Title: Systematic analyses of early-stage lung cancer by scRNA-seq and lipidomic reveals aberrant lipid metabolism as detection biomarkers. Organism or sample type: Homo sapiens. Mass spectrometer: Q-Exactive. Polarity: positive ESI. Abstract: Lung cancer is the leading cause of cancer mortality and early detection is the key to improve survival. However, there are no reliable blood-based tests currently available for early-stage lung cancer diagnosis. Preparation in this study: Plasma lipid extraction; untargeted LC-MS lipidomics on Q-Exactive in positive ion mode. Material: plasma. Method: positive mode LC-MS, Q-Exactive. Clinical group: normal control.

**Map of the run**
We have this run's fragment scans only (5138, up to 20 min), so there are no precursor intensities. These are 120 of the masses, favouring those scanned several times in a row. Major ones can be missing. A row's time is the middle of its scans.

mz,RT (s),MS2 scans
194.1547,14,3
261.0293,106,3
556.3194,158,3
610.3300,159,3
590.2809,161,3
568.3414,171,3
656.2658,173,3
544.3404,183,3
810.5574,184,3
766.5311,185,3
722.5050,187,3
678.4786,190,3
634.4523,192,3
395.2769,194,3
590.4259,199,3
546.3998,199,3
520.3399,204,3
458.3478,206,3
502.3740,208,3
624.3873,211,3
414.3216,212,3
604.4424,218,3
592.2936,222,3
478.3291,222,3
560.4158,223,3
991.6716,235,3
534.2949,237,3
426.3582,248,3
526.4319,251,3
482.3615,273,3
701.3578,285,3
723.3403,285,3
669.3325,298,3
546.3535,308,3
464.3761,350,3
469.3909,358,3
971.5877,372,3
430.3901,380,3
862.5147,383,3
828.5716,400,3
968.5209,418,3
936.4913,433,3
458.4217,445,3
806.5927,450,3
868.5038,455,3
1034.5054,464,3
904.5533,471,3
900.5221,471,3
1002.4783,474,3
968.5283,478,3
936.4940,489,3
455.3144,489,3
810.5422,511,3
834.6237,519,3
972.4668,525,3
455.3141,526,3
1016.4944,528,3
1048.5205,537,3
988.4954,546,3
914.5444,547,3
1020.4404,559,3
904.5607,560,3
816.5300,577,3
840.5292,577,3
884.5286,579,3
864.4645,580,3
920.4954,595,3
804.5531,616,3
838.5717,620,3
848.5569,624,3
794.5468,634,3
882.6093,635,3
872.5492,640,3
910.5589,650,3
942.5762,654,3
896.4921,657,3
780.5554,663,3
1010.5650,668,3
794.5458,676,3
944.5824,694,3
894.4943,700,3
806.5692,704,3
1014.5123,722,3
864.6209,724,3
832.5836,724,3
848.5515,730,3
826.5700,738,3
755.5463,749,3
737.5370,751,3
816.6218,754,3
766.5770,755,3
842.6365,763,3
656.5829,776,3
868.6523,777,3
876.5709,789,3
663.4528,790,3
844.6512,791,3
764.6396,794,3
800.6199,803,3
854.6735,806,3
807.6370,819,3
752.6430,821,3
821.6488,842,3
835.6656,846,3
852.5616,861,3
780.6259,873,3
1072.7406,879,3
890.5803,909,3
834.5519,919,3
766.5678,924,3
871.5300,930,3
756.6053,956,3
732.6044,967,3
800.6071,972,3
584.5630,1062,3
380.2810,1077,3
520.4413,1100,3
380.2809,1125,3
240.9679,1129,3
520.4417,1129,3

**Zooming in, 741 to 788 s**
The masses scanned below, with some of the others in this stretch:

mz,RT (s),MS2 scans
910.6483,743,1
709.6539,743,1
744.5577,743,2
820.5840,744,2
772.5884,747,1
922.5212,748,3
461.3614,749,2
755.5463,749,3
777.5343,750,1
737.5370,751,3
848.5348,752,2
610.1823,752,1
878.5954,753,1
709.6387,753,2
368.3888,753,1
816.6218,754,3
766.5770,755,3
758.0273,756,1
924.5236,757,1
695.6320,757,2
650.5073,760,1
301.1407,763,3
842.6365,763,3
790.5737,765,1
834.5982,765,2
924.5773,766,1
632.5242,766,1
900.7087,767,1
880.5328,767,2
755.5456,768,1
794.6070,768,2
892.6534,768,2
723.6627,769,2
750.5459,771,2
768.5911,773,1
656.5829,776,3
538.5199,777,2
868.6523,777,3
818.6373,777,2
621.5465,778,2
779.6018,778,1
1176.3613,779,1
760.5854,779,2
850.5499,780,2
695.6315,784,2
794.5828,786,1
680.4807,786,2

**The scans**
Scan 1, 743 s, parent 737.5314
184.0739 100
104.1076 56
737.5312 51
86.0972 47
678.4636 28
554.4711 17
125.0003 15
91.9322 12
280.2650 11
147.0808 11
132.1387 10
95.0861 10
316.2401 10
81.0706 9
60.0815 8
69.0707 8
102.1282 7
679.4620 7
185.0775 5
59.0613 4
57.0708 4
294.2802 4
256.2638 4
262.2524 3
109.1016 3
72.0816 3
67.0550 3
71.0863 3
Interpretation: Mass differences fit C3H9N to 678.4636. Fragments with one fitting formula: 132.1387 C7H18NO+, 104.1076 C5H14NO+, 102.1282 C6H16N+, 95.0861 C7H11+, 86.0972 C5H12N+, 81.0706 C6H9+, 69.0707 C5H9+, 60.0815 C3H10N+.

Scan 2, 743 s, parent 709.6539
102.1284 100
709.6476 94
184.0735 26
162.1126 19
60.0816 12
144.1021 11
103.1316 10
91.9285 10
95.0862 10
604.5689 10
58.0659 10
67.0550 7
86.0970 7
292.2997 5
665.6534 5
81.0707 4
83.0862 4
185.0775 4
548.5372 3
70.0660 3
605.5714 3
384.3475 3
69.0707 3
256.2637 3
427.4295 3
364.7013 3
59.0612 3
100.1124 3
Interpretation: Fragments with one fitting formula: 102.1284 C6H16N+, 95.0862 C7H11+, 86.0970 C5H12N+, 67.0550 C5H7+, 60.0816 C3H10N+, 58.0659 C3H8N+.

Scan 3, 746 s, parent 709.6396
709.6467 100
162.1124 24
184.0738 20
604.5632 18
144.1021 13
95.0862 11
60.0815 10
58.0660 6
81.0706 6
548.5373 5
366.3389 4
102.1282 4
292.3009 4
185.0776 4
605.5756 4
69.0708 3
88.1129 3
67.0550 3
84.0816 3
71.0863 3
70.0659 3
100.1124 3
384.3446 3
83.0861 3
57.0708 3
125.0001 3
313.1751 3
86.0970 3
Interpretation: Fragments with one fitting formula: 102.1282 C6H16N+, 100.1124 C6H14N+, 95.0862 C7H11+, 88.1129 C5H14N+, 86.0970 C5H12N+, 84.0816 C5H10N+, 83.0861 C6H11+, 81.0706 C6H9+, 71.0863 C5H11+, 70.0659 C4H8N+, 69.0708 C5H9+, 67.0550 C5H7+, 60.0815 C3H10N+, 58.0660 C3H8N+, 57.0708 C4H9+.

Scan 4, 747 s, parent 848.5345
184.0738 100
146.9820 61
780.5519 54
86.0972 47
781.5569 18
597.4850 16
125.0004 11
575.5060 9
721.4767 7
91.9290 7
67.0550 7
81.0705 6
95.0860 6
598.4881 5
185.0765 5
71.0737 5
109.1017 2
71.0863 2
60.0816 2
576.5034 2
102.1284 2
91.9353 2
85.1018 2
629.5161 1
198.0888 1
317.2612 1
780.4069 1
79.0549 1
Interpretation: Best ion formula, uncertain: C45H80NNaO10P+. This ion alone may not settle the call. Estimated probability 0.64.
Annotated peaks:
m/z 67.0550 C5H7+
m/z 81.0705 C6H9+
m/z 86.0972 C5H12N+
m/z 95.0860 C7H11+
m/z 146.9820 C2H5NaO4P+

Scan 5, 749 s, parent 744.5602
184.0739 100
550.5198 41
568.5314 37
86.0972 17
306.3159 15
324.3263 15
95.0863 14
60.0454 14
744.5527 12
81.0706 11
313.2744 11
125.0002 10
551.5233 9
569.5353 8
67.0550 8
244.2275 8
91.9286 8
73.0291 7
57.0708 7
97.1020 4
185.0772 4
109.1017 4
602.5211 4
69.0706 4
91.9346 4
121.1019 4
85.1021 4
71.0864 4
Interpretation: Mass differences fit C6H8O6 to 568.5314. Fragments with one fitting formula: 95.0863 C7H11+, 86.0972 C5H12N+, 81.0706 C6H9+, 73.0291 C3H5O2+, 67.0550 C5H7+, 60.0454 C2H6NO+, 57.0708 C4H9+. Candidate ion formulas, none certain: C41H79NO8P+, score 0.12; C48H74NO5+, score 0.09.

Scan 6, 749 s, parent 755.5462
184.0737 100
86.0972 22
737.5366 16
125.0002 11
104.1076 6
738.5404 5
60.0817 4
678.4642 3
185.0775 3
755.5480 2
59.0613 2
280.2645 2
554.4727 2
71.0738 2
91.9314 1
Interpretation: Mass differences fit H2O to 737.5366. Fragments with one fitting formula: 104.1076 C5H14NO+, 86.0972 C5H12N+.

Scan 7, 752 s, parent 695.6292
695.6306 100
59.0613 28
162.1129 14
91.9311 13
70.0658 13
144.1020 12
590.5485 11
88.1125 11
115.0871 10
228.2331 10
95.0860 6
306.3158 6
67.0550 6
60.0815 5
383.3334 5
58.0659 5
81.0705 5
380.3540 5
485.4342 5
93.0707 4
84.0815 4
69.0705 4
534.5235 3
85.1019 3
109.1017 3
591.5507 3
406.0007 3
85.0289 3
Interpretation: Best ion formula, uncertain: C42H83N2O5+. Estimated probability 0.76.
Annotated peaks:
m/z 58.0659 C3H8N+
m/z 59.0613 C2H7N2+
m/z 60.0815 C3H10N+
m/z 67.0550 C5H7+
m/z 69.0705 C5H9+
m/z 70.0658 C4H8N+
m/z 81.0705 C6H9+
m/z 84.0815 C5H10N+
m/z 85.0289 C4H5O2+
m/z 85.1019 C6H13+
m/z 88.1125 C5H14N+
m/z 93.0707 C7H9+
m/z 95.0860 C7H11+
m/z 109.1017 C8H13+
m/z 115.0871 C5H11N2O+
m/z 144.1020 C7H14NO2+
m/z 162.1129 C7H16NO3+
m/z 228.2331 C14H30NO+
m/z 306.3158 C21H40N+
m/z 380.3540 C24H46NO2+
m/z 485.4342 C28H57N2O4+
m/z 534.5235 C35H68NO2+
m/z 695.6306 precursor

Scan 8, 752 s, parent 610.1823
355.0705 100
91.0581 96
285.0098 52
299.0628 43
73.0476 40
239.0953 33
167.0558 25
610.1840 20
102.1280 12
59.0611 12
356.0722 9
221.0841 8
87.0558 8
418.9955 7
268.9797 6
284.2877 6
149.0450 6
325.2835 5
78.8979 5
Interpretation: Likely siloxane background ion. Estimated probability 0.95.

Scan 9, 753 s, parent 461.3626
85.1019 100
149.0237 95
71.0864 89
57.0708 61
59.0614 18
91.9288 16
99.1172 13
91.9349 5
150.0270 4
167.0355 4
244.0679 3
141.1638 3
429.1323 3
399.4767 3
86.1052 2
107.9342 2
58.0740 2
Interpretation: [M+H]+ of C29H48O4; a weak lead is CC(C)CCCCCCCCOC(=O)c1ccccc1C(=O)OCCCCCCCC(C)C or something close to it. Estimated probability 0.51.
Candidates for C29H48O4 [M+H]+, with the chance of each:
11% CC(C)CCCCCCCCOC(=O)c1ccccc1C(=O)OCCCCCCCC(C)C
8% 1-O-decyl 2-O-undecyl benzene-1,2-dicarboxylate, CCCCCCCCCCCOC(=O)c1ccccc1C(=O)OCCCCCCCCCC
5% CC(C)CCCCCCCCCCOC(=O)c1ccccc1C(=O)OCCCCCC(C)C
4% 1-O-decyl 2-O-(9-methyldecyl) benzene-1,2-dicarboxylate, CCCCCCCCCCOC(=O)c1ccccc1C(=O)OCCCCCCCCC(C)C
3% 2-O-(8-methylnonyl) 1-O-undecyl benzene-1,2-dicarboxylate, CCCCCCCCCCCOC(=O)c1ccccc1C(=O)OCCCCCCCC(C)C
69% other
Annotated peaks:
m/z 57.0708 C4H9+
m/z 71.0864 C5H11+
m/z 85.1019 C6H13+
m/z 99.1172 C7H15+
m/z 149.0237 C8H5O3+

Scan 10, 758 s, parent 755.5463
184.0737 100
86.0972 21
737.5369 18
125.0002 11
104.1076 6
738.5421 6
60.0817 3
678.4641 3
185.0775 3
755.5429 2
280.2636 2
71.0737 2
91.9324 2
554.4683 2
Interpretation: Mass differences fit H2O to 737.5369. Fragments with one fitting formula: 104.1076 C5H14NO+, 86.0972 C5H12N+.

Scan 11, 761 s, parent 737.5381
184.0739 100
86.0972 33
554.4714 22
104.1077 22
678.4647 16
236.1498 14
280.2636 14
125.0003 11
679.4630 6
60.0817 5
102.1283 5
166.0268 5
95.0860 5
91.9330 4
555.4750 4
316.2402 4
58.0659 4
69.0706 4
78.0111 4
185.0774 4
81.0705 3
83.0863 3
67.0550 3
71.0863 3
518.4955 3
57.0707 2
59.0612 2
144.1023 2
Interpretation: Mass differences fit C3H9N to 678.4647. Fragments with one fitting formula: 104.1077 C5H14NO+, 102.1283 C6H16N+, 86.0972 C5H12N+, 60.0817 C3H10N+.

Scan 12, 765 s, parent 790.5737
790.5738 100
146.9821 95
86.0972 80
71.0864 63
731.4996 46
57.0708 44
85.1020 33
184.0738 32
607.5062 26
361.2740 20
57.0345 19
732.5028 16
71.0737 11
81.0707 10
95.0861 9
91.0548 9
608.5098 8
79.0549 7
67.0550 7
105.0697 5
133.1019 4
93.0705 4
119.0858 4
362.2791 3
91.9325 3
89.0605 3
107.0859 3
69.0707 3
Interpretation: Tentatively the lipid PC O-36:4 (C44H82NO7P, [M+Na]+). Estimated probability 0.55.
Annotated peaks:
m/z 57.0345 C3H5O+
m/z 57.0708 C4H9+
m/z 67.0550 C5H7+
m/z 71.0864 C5H11+
m/z 79.0549 C6H7+
m/z 81.0707 C6H9+
m/z 85.1020 C6H13+
m/z 86.0972 C5H12N+
m/z 91.0548 C7H7+
m/z 93.0705 C7H9+
m/z 95.0861 C7H11+
m/z 105.0697 C8H9+
m/z 133.1019 C10H13+
m/z 146.9821 C2H5NaO4P+
m/z 731.4996 C41H73NaO7P+
m/z 790.5738 precursor

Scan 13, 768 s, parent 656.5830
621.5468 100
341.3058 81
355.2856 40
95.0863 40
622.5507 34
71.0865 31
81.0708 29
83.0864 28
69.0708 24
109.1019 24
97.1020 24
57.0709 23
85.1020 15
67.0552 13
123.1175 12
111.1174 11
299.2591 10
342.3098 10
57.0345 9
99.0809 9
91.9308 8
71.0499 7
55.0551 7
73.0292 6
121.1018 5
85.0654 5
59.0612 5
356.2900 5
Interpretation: Best ion formula, uncertain: C39H78NO6+.
Annotated peaks:
m/z 55.0551 C4H7+
m/z 57.0345 C3H5O+
m/z 57.0709 C4H9+
m/z 67.0552 C5H7+
m/z 69.0708 C5H9+
m/z 71.0499 C4H7O+
m/z 71.0865 C5H11+
m/z 73.0292 C3H5O2+
m/z 81.0708 C6H9+
m/z 83.0864 C6H11+
m/z 85.0654 C5H9O+
m/z 85.1020 C6H13+
m/z 95.0863 C7H11+
m/z 97.1020 C7H13+
m/z 99.0809 C6H11O+
m/z 109.1019 C8H13+
m/z 111.1174 C8H15+
m/z 121.1018 C9H13+
m/z 123.1175 C9H15+
m/z 299.2591 C18H35O3+
m/z 341.3058 C21H41O3+
m/z 355.2856 C21H39O4+
m/z 621.5468 C39H73O5+

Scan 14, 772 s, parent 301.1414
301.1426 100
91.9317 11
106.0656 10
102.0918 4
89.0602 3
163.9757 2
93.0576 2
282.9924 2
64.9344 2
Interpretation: Fragments with one fitting formula: 106.0656 C7H8N+, 89.0602 C4H9O2+.

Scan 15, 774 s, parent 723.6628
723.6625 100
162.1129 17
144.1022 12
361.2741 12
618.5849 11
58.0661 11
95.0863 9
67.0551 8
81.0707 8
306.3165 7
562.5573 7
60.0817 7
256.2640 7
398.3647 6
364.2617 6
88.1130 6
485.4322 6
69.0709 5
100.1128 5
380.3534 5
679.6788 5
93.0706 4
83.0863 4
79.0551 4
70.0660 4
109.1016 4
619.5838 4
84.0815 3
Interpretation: Mass differences fit CO2 to 679.6788. Fragments with one fitting formula: 109.1016 C8H13+, 100.1128 C6H14N+, 95.0863 C7H11+, 93.0706 C7H9+, 88.1130 C5H14N+, 84.0815 C5H10N+, 83.0863 C6H11+, 81.0707 C6H9+, 79.0551 C6H7+, 70.0660 C4H8N+, 69.0709 C5H9+, 67.0551 C5H7+, 60.0817 C3H10N+, 58.0661 C3H8N+. Candidate ion formulas, none certain: C44H87N2O5+, score 0.29.

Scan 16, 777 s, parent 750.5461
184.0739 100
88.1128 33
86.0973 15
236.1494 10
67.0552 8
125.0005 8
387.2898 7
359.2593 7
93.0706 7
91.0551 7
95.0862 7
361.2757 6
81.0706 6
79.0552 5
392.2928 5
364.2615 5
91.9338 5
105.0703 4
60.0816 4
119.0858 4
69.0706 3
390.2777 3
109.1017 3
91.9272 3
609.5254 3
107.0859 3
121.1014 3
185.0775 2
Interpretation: Best ion formula, uncertain: C43H77NO7P+. Estimated probability 0.87. Class: Glycerophospholipids.
Annotated peaks:
m/z 67.0552 C5H7+
m/z 79.0552 C6H7+
m/z 81.0706 C6H9+
m/z 86.0973 C5H12N+
m/z 88.1128 C5H14N+
m/z 91.0551 C7H7+
m/z 93.0706 C7H9+
m/z 95.0862 C7H11+
m/z 105.0703 C8H9+
m/z 125.0005 C2H6O4P+
m/z 184.0739 C5H15NO4P+
m/z 359.2593 C23H35O3+
m/z 361.2757 C23H37O3+
m/z 364.2615 C18H39NO4P+
m/z 387.2898 C25H39O3+
m/z 392.2928 C20H43NO4P+

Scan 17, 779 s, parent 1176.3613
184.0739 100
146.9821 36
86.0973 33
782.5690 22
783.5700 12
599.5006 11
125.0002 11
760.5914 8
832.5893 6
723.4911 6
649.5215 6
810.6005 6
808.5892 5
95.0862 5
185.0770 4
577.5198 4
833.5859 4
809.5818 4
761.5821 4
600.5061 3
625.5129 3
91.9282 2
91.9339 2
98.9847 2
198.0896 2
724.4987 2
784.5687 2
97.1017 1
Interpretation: Fragments with one fitting formula: 95.0862 C7H11+, 86.0973 C5H12N+.

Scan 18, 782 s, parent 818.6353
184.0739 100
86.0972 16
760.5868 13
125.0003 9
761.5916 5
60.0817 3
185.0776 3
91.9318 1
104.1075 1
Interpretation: Best ion formula, uncertain: C47H90NNaO6P+. This ion alone may not settle the call. Estimated probability 0.55.
Annotated peaks:
m/z 86.0972 C5H12N+

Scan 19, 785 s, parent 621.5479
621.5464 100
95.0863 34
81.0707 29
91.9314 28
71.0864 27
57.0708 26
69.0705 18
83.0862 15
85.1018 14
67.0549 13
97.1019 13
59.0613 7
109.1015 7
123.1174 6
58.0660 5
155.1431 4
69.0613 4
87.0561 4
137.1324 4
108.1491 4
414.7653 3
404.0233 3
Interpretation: Best ion formula, uncertain: C39H73O5+.
Annotated peaks:
m/z 57.0708 C4H9+
m/z 67.0549 C5H7+
m/z 69.0705 C5H9+
m/z 71.0864 C5H11+
m/z 81.0707 C6H9+
m/z 83.0862 C6H11+
m/z 85.1018 C6H13+
m/z 95.0863 C7H11+
m/z 97.1019 C7H13+
m/z 109.1015 C8H13+
m/z 123.1174 C9H15+
m/z 137.1324 C10H17+
m/z 155.1431 C10H19O+
m/z 621.5464 precursor

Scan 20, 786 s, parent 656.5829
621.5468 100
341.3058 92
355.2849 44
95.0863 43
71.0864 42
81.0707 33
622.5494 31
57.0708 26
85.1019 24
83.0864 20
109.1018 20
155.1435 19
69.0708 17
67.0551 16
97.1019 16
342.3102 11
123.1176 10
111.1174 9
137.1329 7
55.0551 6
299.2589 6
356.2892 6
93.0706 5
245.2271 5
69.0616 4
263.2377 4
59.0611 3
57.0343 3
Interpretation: Best ion formula, uncertain: C39H78NO6+.
Annotated peaks:
m/z 55.0551 C4H7+
m/z 57.0708 C4H9+
m/z 67.0551 C5H7+
m/z 69.0708 C5H9+
m/z 71.0864 C5H11+
m/z 81.0707 C6H9+
m/z 83.0864 C6H11+
m/z 85.1019 C6H13+
m/z 93.0706 C7H9+
m/z 95.0863 C7H11+
m/z 97.1019 C7H13+
m/z 109.1018 C8H13+
m/z 111.1174 C8H15+
m/z 123.1176 C9H15+
m/z 137.1329 C10H17+
m/z 155.1435 C10H19O+
m/z 245.2271 C18H29+
m/z 299.2589 C18H35O3+
m/z 341.3058 C21H41O3+
m/z 355.2849 C21H39O4+
m/z 621.5468 C39H73O5+

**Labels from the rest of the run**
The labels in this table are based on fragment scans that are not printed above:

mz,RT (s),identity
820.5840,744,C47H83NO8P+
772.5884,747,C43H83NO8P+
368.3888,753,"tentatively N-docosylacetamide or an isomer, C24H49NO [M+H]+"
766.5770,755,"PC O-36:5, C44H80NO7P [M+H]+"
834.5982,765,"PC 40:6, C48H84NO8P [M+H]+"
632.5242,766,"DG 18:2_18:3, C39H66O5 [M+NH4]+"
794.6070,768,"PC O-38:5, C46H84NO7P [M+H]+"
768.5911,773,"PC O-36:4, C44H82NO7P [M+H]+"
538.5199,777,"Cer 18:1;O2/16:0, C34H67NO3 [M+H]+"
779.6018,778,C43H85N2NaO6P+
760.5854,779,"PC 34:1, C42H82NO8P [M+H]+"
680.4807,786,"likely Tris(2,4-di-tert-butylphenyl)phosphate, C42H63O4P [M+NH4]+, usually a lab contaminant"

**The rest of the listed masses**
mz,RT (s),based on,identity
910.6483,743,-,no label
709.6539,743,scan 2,no label
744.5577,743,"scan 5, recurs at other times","no label (perhaps background, or a peak's tail)"
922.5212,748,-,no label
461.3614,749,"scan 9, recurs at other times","tentatively CC(C)CCCCCCCCOC(=O)c1ccccc1C(=O)OCCCCCCCC(C)C or an isomer, C29H48O4 [M+H]+, usually a lab contaminant (perhaps background, or a peak's tail)"
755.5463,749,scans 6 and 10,no label
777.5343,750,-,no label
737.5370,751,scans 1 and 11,no label
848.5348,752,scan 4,tentatively C45H80NNaO10P+
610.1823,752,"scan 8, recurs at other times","probably a siloxane background ion (perhaps background, or a peak's tail)"
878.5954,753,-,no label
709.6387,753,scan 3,no label
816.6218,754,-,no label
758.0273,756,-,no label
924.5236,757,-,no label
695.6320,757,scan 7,tentatively C42H83N2O5+
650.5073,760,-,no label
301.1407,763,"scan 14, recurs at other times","no label (perhaps background, or a peak's tail)"
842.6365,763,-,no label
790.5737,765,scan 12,"tentatively PC O-36:4, C44H82NO7P [M+Na]+"
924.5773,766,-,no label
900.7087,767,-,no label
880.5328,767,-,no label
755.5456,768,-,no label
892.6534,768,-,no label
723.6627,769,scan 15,no label
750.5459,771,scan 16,tentatively C43H77NO7P+
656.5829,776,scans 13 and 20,tentatively C39H78NO6+
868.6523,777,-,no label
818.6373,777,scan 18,tentatively C47H90NNaO6P+
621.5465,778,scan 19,tentatively C39H73O5+
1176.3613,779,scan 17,no label
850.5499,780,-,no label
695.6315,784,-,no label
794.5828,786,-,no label